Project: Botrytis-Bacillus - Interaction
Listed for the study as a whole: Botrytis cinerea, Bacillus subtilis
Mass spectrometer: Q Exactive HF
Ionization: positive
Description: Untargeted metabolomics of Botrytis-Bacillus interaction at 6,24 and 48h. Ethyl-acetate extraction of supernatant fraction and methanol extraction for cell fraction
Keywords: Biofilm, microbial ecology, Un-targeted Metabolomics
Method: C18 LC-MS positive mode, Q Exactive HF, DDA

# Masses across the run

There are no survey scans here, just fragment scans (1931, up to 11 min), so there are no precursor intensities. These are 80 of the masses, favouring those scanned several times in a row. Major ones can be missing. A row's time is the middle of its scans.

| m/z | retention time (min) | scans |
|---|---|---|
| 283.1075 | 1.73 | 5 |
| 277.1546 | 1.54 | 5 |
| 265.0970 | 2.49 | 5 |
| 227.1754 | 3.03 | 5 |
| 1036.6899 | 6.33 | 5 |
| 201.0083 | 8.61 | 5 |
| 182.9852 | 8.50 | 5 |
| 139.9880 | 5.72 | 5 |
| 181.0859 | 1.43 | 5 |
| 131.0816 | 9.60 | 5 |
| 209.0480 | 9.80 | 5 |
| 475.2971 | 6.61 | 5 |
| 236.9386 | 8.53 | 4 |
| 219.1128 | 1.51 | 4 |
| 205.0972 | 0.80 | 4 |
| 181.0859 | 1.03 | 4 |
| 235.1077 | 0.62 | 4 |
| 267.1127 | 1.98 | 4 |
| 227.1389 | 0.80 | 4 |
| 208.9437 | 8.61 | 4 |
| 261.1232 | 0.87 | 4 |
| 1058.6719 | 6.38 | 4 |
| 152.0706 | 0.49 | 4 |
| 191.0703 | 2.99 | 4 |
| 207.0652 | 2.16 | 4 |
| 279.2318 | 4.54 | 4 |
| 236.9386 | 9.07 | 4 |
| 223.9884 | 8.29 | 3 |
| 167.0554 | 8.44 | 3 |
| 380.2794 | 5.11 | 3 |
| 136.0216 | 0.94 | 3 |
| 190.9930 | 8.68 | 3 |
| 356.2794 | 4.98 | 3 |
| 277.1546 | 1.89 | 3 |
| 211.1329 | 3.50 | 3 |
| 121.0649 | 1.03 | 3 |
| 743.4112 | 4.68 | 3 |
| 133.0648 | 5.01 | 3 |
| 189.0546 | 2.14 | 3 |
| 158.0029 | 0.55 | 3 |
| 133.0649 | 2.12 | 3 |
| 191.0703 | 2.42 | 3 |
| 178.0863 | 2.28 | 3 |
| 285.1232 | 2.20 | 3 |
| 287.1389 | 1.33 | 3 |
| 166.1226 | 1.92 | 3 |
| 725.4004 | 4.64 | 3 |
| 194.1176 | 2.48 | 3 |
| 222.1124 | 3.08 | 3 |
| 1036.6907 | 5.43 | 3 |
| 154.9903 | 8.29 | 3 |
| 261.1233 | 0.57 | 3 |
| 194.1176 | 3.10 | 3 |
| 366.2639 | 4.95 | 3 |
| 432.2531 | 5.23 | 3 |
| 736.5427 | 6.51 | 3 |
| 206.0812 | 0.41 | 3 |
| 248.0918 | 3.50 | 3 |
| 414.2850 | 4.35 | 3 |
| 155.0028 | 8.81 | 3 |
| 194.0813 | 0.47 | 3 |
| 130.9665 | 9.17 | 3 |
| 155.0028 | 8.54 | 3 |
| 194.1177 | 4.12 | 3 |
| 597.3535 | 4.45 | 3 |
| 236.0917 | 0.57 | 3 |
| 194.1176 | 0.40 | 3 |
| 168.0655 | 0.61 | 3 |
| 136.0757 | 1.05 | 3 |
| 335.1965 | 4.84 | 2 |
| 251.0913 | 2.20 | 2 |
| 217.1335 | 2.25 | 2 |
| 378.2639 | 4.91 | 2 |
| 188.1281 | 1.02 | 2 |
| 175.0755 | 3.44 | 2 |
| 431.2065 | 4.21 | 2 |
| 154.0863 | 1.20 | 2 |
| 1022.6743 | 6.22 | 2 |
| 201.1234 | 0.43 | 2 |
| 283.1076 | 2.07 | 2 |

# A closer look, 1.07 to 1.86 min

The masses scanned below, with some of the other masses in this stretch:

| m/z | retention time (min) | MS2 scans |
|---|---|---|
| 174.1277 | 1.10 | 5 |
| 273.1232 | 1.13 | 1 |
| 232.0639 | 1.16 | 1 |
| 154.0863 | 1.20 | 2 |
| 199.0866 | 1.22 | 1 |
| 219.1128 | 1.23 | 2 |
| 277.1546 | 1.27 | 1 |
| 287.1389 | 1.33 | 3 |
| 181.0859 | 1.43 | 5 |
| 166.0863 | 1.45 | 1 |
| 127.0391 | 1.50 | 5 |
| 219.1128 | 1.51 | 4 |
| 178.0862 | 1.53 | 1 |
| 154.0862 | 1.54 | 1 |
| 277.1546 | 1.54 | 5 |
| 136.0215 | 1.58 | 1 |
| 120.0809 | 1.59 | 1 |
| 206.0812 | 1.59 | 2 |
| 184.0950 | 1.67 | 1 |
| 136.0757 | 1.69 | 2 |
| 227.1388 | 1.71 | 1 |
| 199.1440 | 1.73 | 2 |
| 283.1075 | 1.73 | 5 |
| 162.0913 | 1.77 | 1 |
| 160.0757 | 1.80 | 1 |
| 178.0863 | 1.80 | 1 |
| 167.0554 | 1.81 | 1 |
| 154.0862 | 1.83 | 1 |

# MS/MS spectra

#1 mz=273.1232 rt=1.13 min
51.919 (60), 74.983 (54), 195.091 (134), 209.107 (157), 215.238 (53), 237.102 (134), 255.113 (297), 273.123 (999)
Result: Ion C15H17N2O3+, likely [M+H]+ of C15H16N2O3; structure open.
Ranked candidates for C15H16N2O3 [M+H]+: OCC(O)C(O)Cc1nccc2c1[nH]c1ccccc12 (in silico), p=19% | 4-(9H-Pyrido[3,4-b]indol-1-yl)-1,2,4-butanetriol, OCC(O)CC(O)c1nccc2c1[nH]c1ccccc12, p=4% | something else, p=77%
Fragment ions: 195.091 = C13H11N2+ (C2H6O3 lost) | 209.107 = C14H13N2+ (CH2O2 + H2O lost) | 237.102 = C15H13N2O+ (2 H2O lost) | 255.113 = C15H15N2O2+ (H2O lost) | 273.123 = C15H17N2O3+ precursor

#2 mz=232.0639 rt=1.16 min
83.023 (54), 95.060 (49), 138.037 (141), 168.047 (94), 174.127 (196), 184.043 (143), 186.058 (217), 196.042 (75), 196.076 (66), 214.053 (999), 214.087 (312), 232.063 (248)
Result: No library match. Formula: undetermined. Neutral losses: H2O to 214.053, CH2O2 to 186.058.

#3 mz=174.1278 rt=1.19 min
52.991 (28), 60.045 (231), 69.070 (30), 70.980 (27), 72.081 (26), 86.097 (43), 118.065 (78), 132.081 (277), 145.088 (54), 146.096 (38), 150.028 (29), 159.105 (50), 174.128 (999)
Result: Ion C12H16N+, likely [M+H]+ of C12H15N; structure open.
Ranked candidates for C12H15N [M+H]+: 2,2,4-Trimethyl-1,2-dihydroquinoline, CC1=CC(C)(C)Nc2ccccc21, p=23% | something else, p=77%
Fragment ions: 69.070 = C5H9+ | 72.081 = C4H10N+ | 86.097 = C5H12N+ (C7H4 lost) | 118.065 = C8H8N+ (C4H8 lost) | 132.081 = C9H10N+ (C3H6 lost) | 145.088 = C10H11N+• | 146.096 = C10H12N+ (C2H4 lost) | 159.105 = C11H13N+• | 174.128 = C12H16N+ precursor

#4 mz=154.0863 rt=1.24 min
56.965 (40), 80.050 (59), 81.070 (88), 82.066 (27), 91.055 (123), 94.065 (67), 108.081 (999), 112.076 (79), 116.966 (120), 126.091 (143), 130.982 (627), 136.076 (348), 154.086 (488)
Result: Composition C8H12NO2+; not identified further.
Fragment ions: 80.050 = C5H6N+ (C3H6O2 lost) | 81.070 = C6H9+ (C2H3NO2 lost) | 91.055 = C7H7+ (CH5NO2 lost) | 94.065 = C6H8N+ (C2H4O2 lost) | 108.081 = C7H10N+ (CH2O2 lost) | 112.076 = C6H10NO+ (C2H2O lost) | 126.091 = C7H12NO+ (CO lost) | 136.076 = C8H10NO+ (H2O lost) | 154.086 = C8H12NO2+ precursor

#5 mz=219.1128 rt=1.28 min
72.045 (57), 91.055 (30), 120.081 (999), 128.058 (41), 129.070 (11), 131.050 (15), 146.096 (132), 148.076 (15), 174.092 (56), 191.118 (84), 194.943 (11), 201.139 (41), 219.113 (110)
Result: Composition C12H15N2O2+; not identified further. Likely class: Carboxylic acids and derivatives.
Ranked candidates for C12H14N2O2 [M+H]+: Cyclo(L-Phe-Ala), CC1NC(=O)C(Cc2ccccc2)NC1=O, p=46% | something else, p=54%
Fragment ions: 72.045 = C3H6NO+ | 120.081 = C8H10N+ (C4H5NO2 lost) | 146.096 = C10H12N+ (C2H3NO2 lost) | 174.092 = C11H12NO+ (CH3NO lost) | 191.118 = C11H15N2O+ (CO lost) | 219.113 = C12H15N2O2+ precursor

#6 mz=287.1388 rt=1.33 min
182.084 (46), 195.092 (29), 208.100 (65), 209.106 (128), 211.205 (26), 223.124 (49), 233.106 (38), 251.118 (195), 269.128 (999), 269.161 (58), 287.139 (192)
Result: Ion C16H19N2O3+, likely [M+H]+ of C16H18N2O3; structure open. Likely class: Harmala alkaloids.
Ranked candidates for C16H18N2O3 [M+H]+: OCC(O)C(O)CCc1nccc2c1[nH]c1ccccc12 (in silico), p=11% | something else, p=89%
Fragment ions: 223.124 = C15H15N2+ (CH2O2 + H2O lost) | 251.118 = C16H15N2O+ (2 H2O lost) | 269.128 = C16H17N2O2+ (H2O lost) | 287.139 = C16H19N2O3+ precursor

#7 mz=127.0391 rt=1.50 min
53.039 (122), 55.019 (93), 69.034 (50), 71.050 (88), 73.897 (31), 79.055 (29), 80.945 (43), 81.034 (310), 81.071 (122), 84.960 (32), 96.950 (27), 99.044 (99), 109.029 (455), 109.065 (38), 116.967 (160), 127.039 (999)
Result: Composition C6H7O3+; not identified further.
Fragment ions: 53.039 = C4H5+ (C2H2O3 lost) | 55.019 = C3H3O+ (C3H4O2 lost) | 69.034 = C4H5O+ (C2H2O2 lost) | 71.050 = C4H7O+ (C2O2 lost) | 81.034 = C5H5O+ (CH2O2 lost) | 99.044 = C5H7O2+ (CO lost) | 109.029 = C6H5O2+ (H2O lost) | 127.039 = C6H7O3+ precursor

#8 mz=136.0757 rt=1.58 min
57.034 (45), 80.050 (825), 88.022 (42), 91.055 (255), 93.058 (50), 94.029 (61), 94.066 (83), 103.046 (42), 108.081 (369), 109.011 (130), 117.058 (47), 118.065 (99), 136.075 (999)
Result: Composition C8H10NO+; not identified further.
Fragment ions: 57.034 = C3H5O+ (C5H5N lost) | 80.050 = C5H6N+ (C3H4O lost) | 91.055 = C7H7+ (CH3NO lost) | 94.029 = C5H4NO+ (C3H6 lost) | 94.066 = C6H8N+ (C2H2O lost) | 108.081 = C7H10N+ (CO lost) | 118.065 = C8H8N+ (H2O lost) | 136.075 = C8H10NO+ precursor

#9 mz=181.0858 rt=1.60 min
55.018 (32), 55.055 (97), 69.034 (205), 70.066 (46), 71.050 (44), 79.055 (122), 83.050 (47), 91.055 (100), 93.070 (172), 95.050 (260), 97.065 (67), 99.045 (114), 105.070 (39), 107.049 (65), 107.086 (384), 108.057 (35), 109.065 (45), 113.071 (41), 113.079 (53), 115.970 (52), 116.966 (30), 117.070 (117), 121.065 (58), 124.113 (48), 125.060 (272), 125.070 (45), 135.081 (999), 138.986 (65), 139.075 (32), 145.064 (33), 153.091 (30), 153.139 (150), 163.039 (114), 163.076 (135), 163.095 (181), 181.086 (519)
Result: Composition C10H13O3+; not identified further.
Fragment ions: 55.055 = C4H7+ | 69.034 = C4H5O+ | 71.050 = C4H7O+ | 79.055 = C6H7+ | 83.050 = C5H7O+ (C5H6O2 lost) | 91.055 = C7H7+ (C3H6O3 lost) | 93.070 = C7H9+ (C3H4O3 lost) | 95.050 = C6H7O+ (C4H6O2 lost) | 97.065 = C6H9O+ (C4H4O2 lost) | 99.045 = C5H7O2+ (C5H6O lost) | 107.049 = C7H7O+ (C3H6O2 lost) | 107.086 = C8H11+ (C2H2O3 lost) | 109.065 = C7H9O+ (C3H4O2 lost) | 117.070 = C9H9+ (CH2O2 + H2O lost) | 121.065 = C8H9O+ (C2H4O2 lost) | 125.060 = C7H9O2+ (C3H4O lost) | 135.081 = C9H11O+ (CH2O2 lost) | 163.076 = C10H11O2+ (H2O lost) | 181.086 = C10H13O3+ precursor

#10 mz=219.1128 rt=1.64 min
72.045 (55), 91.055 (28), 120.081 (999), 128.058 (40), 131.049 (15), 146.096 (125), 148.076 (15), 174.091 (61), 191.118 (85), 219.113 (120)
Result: Composition C12H15N2O2+; not identified further. Likely class: Carboxylic acids and derivatives.
Ranked candidates for C12H14N2O2 [M+H]+: Cyclo(L-Phe-Ala), CC1NC(=O)C(Cc2ccccc2)NC1=O, p=46% | something else, p=54%
Fragment ions: 72.045 = C3H6NO+ | 120.081 = C8H10N+ (C4H5NO2 lost) | 146.096 = C10H12N+ (C2H3NO2 lost) | 174.091 = C11H12NO+ (CH3NO lost) | 191.118 = C11H15N2O+ (CO lost) | 219.113 = C12H15N2O2+ precursor

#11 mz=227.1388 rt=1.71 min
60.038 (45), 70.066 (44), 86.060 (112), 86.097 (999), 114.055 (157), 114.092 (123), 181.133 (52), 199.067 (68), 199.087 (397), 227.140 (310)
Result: Ion C11H19N2O3+, likely [M+H]+ of C11H18N2O3; structure open. Likely class: Carboxylic acids and derivatives.
Ranked candidates for C11H18N2O3 [M+H]+: CC(C)CC1NC(=O)C2C(O)CCN2C1=O, p=10% | CC(C)CC1N=C(O)C2CCC(O)N2C1=O, p=9% | cyclo(L-Leu-L-4-Hyp), CC(C)CC1NC(=O)C2CC(O)CN2C1=O, p=4% | something else, p=77%
Fragment ions: 70.066 = C4H8N+ | 86.060 = C4H8NO+ | 86.097 = C5H12N+ | 114.055 = C5H8NO2+ | 114.092 = C6H12NO+ | 227.140 = C11H19N2O3+ precursor

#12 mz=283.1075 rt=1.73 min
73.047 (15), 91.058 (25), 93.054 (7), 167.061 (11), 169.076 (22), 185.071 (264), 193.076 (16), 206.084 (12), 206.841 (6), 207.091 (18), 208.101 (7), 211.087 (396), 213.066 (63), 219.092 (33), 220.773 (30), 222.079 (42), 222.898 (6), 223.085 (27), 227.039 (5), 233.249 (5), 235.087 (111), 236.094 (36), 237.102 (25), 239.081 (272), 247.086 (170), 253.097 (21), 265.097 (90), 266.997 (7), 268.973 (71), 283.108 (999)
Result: Composition C16H15N2O3+; not identified further.
Fragment ions: 169.076 = C11H9N2+ | 185.071 = C11H9N2O+ (C5H6O2 lost) | 193.076 = C13H9N2+ (C3H6O3 lost) | 211.087 = C13H11N2O+ (C3H4O2 lost) | 213.066 = C12H9N2O2+ (C4H6O lost) | 219.092 = C15H11N2+ (CH2O2 + H2O lost) | 222.079 = C14H10N2O+• | 235.087 = C15H11N2O+ (CH4O2 lost) | 239.081 = C14H11N2O2+ (C2H4O lost) | 247.086 = C16H11N2O+ (2 H2O lost) | 253.097 = C15H13N2O2+ (CH2O lost) | 265.097 = C16H13N2O2+ (H2O lost) | 283.108 = C16H15N2O3+ precursor

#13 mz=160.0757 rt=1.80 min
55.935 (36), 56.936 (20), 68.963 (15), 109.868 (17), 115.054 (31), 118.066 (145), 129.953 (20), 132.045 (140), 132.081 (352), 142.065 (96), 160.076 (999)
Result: Composition C10H10NO+; not identified further.
Fragment ions: 115.054 = C9H7+ (CH3NO lost) | 118.066 = C8H8N+ (C2H2O lost) | 132.045 = C8H6NO+ (C2H4 lost) | 132.081 = C9H10N+ (CO lost) | 142.065 = C10H8N+ (H2O lost) | 160.076 = C10H10NO+ precursor

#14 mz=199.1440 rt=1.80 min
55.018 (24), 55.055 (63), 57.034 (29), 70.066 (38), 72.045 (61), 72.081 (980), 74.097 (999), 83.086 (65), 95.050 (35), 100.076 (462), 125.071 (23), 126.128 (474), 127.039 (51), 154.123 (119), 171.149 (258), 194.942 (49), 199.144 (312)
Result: Composition C10H19N2O2+; not identified further.
Fragment ions: 55.055 = C4H7+ | 72.045 = C3H6NO+ | 72.081 = C4H10N+ | 74.097 = C4H12N+ | 83.086 = C6H11+ | 100.076 = C5H10NO+ (C5H9NO lost) | 126.128 = C8H16N+ (C2H3NO2 lost) | 154.123 = C9H16NO+ (CH3NO lost) | 171.149 = C9H19N2O+ (CO lost) | 199.144 = C10H19N2O2+ precursor

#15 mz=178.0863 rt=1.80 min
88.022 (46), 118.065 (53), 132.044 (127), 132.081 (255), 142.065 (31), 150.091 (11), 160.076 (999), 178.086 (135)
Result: Ion C10H12NO2+, likely [M+H]+ of C10H11NO2; structure open.
Ranked candidates for C10H11NO2 [M+H]+: 3-(2-hydroxyethyl)-1,3-dihydroindol-2-one, O=C1Nc2ccccc2C1CCO, p=9% | 3-hydroxy-1,3,4,5-tetrahydro-1-benzazepin-2-one, O=C1Nc2ccccc2CCC1O, p=8% | 3a-Hydroxyfuroindoline, OC12CCOC1Nc1ccccc12, p=4% | CC1c2ccccc2NC(=O)C1O (in silico), p=3% | something else, p=76%
Fragment ions: 118.065 = C8H8N+ (C2H4O2 lost) | 132.044 = C8H6NO+ (C2H6O lost) | 132.081 = C9H10N+ (CH2O2 lost) | 160.076 = C10H10NO+ (H2O lost) | 178.086 = C10H12NO2+ precursor

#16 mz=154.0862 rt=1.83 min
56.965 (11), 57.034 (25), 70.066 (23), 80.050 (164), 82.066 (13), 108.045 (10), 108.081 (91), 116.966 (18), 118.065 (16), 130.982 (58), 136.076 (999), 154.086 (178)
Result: Ion C8H12NO2+, likely [M+H]+ of C8H11NO2; structure open.
Ranked candidates for C8H11NO2 [M+H]+: 1-[5-(hydroxymethyl)-1H-pyrrol-2-yl]propan-1-one, CCC(=O)c1ccc(CO)[nH]1, p=7% | 4-(1H-pyrrol-2-yl)butanoic acid, O=C(O)CCCc1ccc[nH]1, p=4% | something else, p=89%
Fragment ions: 80.050 = C5H6N+ (C3H6O2 lost) | 108.081 = C7H10N+ (CH2O2 lost) | 136.076 = C8H10NO+ (H2O lost) | 154.086 = C8H12NO2+ precursor

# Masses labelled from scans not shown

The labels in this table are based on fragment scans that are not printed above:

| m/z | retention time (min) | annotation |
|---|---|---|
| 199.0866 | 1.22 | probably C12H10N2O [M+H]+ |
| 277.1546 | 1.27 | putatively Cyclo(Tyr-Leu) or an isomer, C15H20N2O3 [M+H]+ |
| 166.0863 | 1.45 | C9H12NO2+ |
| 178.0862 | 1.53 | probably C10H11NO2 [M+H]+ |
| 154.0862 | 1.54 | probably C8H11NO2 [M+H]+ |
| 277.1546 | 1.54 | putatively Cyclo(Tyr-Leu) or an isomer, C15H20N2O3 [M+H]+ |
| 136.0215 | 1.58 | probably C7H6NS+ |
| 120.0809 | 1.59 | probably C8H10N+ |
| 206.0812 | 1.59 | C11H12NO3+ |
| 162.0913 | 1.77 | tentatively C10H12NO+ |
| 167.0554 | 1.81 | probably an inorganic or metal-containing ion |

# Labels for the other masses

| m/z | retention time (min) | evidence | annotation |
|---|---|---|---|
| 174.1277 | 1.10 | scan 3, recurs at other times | probably C12H15N [M+H]+ (perhaps background, or a peak's tail) |
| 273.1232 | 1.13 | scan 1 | probably C15H16N2O3 [M+H]+ |
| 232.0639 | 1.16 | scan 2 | unassigned |
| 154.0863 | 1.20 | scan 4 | C8H12NO2+ |
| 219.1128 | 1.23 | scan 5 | C12H15N2O2+ |
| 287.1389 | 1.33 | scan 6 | probably C16H18N2O3 [M+H]+ |
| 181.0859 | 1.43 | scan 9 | C10H13O3+ |
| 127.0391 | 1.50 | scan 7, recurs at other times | C6H7O3+ (perhaps background, or a peak's tail) |
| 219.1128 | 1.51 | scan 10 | C12H15N2O2+ |
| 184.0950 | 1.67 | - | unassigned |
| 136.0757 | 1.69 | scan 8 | C8H10NO+ |
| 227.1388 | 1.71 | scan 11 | probably C11H18N2O3 [M+H]+ |
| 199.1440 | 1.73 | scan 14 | C10H19N2O2+ |
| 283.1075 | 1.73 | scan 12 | C16H15N2O3+ |
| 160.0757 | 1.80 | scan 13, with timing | probably [M+H-H2O]+ of the molecule that gives 178.0863 (C10H11NO2) |
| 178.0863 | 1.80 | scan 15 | probably C10H11NO2 [M+H]+ |
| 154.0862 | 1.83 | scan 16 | probably C8H11NO2 [M+H]+ |

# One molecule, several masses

- At 1.80 min, 2 masses probably come from one molecule, C10H11NO2: 178.0863 [M+H]+ and 160.0757 [M+H-H2O]+.